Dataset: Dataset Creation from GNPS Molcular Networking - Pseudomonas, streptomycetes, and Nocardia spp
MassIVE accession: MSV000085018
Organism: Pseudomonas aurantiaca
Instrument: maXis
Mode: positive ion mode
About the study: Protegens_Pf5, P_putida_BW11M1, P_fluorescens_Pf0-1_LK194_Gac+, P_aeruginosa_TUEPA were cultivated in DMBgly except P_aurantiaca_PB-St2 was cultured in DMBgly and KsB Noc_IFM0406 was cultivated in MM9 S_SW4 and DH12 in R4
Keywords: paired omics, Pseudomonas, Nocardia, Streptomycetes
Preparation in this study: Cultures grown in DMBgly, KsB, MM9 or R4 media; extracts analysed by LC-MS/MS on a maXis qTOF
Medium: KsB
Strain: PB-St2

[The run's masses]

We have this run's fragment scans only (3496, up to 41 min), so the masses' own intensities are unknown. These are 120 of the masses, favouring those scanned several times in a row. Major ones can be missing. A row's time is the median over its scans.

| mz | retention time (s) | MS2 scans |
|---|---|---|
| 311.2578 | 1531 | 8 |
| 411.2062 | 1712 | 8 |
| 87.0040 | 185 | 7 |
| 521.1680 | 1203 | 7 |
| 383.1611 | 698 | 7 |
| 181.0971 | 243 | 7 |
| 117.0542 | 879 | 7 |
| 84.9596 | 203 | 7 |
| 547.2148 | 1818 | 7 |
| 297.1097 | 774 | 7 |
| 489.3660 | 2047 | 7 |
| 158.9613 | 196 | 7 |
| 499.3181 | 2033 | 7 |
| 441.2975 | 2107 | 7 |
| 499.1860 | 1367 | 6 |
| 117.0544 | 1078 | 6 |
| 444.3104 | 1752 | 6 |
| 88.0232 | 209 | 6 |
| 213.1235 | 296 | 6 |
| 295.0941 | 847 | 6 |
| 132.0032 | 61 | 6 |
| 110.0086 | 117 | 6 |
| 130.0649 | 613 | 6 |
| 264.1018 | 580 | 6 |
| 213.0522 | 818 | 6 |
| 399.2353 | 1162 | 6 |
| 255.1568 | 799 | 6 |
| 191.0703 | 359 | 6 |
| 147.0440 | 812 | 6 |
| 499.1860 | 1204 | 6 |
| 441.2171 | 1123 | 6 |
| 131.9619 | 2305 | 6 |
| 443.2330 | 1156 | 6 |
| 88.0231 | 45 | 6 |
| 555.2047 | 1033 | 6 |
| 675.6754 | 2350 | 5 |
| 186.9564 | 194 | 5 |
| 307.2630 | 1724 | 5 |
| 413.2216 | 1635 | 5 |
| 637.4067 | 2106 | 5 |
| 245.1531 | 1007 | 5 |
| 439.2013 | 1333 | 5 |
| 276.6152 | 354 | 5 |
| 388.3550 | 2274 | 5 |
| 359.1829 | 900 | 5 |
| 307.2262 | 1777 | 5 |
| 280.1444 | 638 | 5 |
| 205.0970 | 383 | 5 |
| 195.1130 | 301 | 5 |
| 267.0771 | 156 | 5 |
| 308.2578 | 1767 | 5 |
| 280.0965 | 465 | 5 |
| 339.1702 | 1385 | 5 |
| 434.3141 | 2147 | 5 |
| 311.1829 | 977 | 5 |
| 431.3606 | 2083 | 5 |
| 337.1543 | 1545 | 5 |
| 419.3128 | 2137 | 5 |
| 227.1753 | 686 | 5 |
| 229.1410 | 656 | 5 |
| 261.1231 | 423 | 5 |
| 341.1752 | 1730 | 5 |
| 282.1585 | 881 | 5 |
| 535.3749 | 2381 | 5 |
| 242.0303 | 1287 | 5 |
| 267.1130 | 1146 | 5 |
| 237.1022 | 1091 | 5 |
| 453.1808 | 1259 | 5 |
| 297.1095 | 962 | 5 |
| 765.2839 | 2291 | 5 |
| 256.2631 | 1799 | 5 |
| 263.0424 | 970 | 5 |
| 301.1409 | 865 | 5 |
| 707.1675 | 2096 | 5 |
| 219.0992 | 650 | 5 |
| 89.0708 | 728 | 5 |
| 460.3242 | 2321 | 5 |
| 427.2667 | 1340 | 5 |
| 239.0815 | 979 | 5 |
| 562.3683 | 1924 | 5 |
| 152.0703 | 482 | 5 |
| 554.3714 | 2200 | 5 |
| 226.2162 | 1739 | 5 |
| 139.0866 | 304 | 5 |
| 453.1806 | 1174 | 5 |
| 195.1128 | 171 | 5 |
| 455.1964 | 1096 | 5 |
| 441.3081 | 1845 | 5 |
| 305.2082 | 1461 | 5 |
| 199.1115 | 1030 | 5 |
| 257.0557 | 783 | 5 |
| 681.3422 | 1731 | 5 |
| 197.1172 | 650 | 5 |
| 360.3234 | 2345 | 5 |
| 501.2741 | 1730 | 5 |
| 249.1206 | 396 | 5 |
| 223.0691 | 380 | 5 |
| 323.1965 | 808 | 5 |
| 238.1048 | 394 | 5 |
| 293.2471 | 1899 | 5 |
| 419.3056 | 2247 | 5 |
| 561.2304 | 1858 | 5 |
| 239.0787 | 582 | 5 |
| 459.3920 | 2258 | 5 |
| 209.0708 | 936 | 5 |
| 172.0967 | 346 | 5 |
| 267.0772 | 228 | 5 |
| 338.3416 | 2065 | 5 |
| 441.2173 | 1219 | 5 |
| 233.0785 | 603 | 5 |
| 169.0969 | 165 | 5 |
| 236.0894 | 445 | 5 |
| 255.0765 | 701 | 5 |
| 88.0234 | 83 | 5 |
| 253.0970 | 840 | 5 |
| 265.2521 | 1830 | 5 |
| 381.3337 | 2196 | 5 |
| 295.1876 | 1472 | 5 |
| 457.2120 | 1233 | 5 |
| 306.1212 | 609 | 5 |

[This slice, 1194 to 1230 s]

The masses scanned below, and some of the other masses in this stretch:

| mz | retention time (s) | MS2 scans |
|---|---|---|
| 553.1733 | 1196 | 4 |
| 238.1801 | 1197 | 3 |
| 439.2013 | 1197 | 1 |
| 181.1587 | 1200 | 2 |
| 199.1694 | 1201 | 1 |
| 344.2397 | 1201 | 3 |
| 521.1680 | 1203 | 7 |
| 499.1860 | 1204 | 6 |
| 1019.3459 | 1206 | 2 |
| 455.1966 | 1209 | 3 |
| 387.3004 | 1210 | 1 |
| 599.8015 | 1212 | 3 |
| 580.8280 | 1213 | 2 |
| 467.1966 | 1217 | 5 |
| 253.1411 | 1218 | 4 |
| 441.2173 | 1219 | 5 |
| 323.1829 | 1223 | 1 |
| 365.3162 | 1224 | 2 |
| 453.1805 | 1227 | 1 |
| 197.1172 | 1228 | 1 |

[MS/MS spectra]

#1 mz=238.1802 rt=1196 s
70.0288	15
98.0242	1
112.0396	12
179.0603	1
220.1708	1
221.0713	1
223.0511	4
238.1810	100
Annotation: Ion C14H24NO2+, likely [M+H]+ of C14H23NO2; structure open.
Structure candidates for C14H23NO2 [M+H]+, most likely first: 1-(1,3-oxazol-2-yl)undecan-1-one, CCCCCCCCCCC(=O)c1ncco1 (0.24); other (0.76)

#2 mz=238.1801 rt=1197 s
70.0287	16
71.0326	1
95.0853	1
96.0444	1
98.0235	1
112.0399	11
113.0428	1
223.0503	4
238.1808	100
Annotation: Ion C14H24NO2+, likely [M+H]+ of C14H23NO2; structure open.
Structure candidates for C14H23NO2 [M+H]+, most likely first: 1-(1,3-oxazol-2-yl)undecan-1-one, CCCCCCCCCCC(=O)c1ncco1 (0.24); other (0.76)

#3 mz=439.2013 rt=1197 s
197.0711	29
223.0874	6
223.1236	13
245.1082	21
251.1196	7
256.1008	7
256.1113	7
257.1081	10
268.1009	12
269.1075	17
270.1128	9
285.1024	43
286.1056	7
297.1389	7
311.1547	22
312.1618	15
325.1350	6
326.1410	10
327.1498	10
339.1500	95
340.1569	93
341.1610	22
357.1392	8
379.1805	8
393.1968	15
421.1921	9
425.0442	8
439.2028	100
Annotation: Formula C28H26N2O3 ([M+H]+), rings plus double bonds: 17. No structure assigned.

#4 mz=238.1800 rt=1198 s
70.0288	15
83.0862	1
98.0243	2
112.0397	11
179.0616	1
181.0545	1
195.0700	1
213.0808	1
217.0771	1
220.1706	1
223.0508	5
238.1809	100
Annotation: Ion C14H24NO2+, likely [M+H]+ of C14H23NO2; structure open.
Structure candidates for C14H23NO2 [M+H]+, most likely first: 1-(1,3-oxazol-2-yl)undecan-1-one, CCCCCCCCCCC(=O)c1ncco1 (0.24); other (0.76)

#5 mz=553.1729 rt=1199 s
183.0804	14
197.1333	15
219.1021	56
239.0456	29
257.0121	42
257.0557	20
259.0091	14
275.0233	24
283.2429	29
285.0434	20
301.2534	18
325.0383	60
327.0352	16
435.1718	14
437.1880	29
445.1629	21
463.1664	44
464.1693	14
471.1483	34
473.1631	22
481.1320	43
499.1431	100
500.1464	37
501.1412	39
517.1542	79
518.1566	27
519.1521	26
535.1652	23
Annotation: Precursor loses H2O to 535.1652, 2 H2O to 517.1542, 3 H2O to 499.1431. No formula scored well. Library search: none.

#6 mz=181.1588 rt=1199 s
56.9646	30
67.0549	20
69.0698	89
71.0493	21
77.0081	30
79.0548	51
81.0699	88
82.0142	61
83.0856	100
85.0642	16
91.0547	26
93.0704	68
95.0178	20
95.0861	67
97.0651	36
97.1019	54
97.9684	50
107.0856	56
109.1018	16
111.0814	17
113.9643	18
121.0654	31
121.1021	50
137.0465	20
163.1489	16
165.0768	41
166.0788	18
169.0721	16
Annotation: The ion is C12H21O+.

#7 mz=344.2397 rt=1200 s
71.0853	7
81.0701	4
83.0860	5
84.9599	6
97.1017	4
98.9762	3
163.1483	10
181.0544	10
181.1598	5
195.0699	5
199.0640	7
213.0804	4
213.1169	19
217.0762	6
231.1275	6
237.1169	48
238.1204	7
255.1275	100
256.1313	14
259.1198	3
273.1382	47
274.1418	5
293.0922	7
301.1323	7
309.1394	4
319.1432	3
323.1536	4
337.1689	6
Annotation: Low-mass fragments fit 163.1483 C12H19+, 71.0853 C5H11+. No formula scored well. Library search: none.

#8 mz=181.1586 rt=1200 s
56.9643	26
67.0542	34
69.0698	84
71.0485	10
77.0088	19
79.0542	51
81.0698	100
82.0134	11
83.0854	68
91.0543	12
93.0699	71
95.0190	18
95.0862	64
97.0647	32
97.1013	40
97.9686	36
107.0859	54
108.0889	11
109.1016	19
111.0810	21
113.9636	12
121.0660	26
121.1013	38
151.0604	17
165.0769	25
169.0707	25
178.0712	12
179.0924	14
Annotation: The ion is C12H21O+.

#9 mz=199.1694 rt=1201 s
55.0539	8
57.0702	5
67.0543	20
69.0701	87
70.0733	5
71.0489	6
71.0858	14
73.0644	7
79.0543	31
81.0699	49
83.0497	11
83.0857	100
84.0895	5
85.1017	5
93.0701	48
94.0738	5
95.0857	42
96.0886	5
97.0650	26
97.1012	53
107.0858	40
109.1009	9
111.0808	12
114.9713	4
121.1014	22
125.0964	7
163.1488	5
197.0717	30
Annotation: The ion is C12H23O2+.

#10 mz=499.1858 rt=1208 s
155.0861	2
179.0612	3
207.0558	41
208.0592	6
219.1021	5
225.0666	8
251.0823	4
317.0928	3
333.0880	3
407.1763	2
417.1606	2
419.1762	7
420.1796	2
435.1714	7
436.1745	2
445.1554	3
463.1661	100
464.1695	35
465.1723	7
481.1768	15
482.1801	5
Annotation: Precursor loses H2O to 481.1768, 2 H2O to 463.1661. Ion C29H27N2O6+, likely [M+H]+ of C29H26N2O6; structure open.

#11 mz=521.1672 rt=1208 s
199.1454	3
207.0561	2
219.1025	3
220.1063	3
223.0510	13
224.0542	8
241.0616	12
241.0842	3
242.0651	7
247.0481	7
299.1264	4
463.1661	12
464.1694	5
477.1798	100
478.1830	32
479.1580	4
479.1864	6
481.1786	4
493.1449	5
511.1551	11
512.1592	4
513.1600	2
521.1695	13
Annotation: Elutes with scan 10, and together they fit one molecule, C29H26N2O6, as [M+H]+ there and [M+Na]+ here. So this ion is probably C29H26N2NaO6+.

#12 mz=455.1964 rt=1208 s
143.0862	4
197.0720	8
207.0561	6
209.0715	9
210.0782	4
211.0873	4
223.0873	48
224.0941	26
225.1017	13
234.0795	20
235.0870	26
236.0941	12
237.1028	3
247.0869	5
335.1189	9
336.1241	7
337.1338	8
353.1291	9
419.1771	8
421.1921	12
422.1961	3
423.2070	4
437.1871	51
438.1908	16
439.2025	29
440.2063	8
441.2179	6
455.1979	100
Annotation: Formula C28H26N2O4 ([M+H]+), rings plus double bonds: 17. No structure assigned.

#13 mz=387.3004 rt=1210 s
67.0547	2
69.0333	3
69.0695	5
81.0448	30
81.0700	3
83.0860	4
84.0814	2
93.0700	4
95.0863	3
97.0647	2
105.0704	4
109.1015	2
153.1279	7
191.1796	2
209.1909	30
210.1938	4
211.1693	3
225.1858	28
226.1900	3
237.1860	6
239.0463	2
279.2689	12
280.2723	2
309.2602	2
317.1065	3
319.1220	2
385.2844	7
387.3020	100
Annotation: Best ion formula, uncertain: C24H39N2O2+.
Structure candidates for C24H38N2O2 [M+H]+, most likely first: hookerianamide H, CC(C1CCC2C3CCC4C(=O)C(NC=O)=CCC4(C)C3CCC21C)N(C)C (0.07); CCC1CCC2C(CCC3(C)C(C(=O)Cn4cccn4)CCC23)C1CCCO (0.03); other (0.90)

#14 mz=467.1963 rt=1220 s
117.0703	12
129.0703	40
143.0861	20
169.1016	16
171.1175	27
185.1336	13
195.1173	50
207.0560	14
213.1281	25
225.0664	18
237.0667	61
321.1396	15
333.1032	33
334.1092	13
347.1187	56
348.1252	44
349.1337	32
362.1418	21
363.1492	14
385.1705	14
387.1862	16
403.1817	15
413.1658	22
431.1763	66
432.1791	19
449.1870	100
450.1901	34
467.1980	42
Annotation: Formula only (level 4): C29H26N2O4, [M+H]+.

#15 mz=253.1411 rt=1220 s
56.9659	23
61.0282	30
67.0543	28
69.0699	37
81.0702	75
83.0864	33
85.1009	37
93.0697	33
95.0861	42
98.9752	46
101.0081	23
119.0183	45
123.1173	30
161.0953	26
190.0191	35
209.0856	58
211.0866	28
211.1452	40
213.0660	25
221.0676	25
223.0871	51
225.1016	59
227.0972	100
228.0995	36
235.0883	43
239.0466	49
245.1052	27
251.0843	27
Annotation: Best ion formula, uncertain: C12H22NaO4+. The call may need more than this one scan. Much of the strong signal is not assigned to this ion.

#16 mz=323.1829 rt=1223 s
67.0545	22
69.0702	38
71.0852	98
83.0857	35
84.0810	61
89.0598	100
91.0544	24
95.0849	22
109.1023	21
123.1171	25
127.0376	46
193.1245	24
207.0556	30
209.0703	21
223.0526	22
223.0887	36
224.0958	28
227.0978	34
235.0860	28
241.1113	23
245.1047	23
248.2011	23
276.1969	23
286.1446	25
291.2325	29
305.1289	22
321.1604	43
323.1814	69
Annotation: Low-mass fragments fit 89.0598 C4H9O2+, 84.0810 C5H10N+, 83.0857 C6H11+, 71.0852 C5H11+, 69.0702 C5H9+. No formula scored well. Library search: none.

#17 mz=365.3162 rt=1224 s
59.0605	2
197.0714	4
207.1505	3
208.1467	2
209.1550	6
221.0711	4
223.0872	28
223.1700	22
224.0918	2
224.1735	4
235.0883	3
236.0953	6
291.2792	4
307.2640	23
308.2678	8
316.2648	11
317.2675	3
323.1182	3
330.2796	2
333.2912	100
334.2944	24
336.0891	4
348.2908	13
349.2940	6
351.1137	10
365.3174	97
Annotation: Ion C22H41N2O2+, likely [M+H]+ of C22H40N2O2; structure open.

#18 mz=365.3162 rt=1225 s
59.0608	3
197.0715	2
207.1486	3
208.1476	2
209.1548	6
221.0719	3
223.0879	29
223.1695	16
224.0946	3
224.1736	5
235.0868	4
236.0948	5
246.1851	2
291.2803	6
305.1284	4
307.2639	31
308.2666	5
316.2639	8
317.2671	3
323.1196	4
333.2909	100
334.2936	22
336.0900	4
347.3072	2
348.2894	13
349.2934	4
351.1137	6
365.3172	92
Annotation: Ion C22H41N2O2+, likely [M+H]+ of C22H40N2O2; structure open.

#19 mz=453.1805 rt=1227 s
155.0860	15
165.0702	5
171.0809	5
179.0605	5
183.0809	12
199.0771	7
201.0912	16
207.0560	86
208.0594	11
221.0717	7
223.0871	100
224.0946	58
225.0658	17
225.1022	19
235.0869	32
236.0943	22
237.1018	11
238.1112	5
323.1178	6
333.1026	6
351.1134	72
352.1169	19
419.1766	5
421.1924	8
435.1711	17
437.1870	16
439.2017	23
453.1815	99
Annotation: Precursor loses H2O to 435.1711. Best ion formula, uncertain: C28H25N2O4+.

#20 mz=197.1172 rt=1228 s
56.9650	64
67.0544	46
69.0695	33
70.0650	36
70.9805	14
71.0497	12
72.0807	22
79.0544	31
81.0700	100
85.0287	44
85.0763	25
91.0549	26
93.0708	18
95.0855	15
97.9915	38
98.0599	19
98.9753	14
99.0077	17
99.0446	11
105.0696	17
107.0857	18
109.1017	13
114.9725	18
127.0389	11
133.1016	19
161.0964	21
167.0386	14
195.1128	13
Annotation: Precursor loses 2 H2O to 161.0964, CH2O2 + H2O to 133.1016. Low-mass fragments fit 85.0287 C4H5O2+, 81.0700 C6H9+, 79.0544 C6H7+, 69.0695 C5H9+, 67.0544 C5H7+. No formula scored well. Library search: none.

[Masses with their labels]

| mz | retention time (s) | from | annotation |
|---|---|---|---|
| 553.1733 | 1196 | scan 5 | unknown |
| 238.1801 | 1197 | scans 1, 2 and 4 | probably C14H23NO2 [M+H]+ |
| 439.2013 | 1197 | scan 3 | probably C28H26N2O3 [M+H]+ |
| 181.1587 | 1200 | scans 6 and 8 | C12H21O+ |
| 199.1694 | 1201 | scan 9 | C12H23O2+ |
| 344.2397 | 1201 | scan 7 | unknown |
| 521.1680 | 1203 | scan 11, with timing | probably [M+Na]+ of the molecule that gives 499.1860 (C29H26N2O6) |
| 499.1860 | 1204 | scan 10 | probably C29H26N2O6 [M+H]+ |
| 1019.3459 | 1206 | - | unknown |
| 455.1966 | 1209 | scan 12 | probably C28H26N2O4 [M+H]+ |
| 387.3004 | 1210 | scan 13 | tentatively C24H39N2O2+ |
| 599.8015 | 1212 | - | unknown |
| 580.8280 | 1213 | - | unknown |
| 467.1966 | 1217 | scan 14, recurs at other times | probably C29H26N2O4 [M+H]+ (perhaps background, or a peak's tail) |
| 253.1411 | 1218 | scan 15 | tentatively C12H22NaO4+ (the spectrum may be mixed) |
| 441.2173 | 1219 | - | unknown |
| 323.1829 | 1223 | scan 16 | unknown |
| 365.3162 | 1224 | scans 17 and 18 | probably C22H40N2O2 [M+H]+ |
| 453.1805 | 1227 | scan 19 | tentatively C28H25N2O4+ |
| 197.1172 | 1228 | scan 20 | unknown |

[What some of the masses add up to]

- At 1204 s, 2 masses probably come from one molecule, C29H26N2O6: 499.1860 [M+H]+ and 521.1680 [M+Na]+.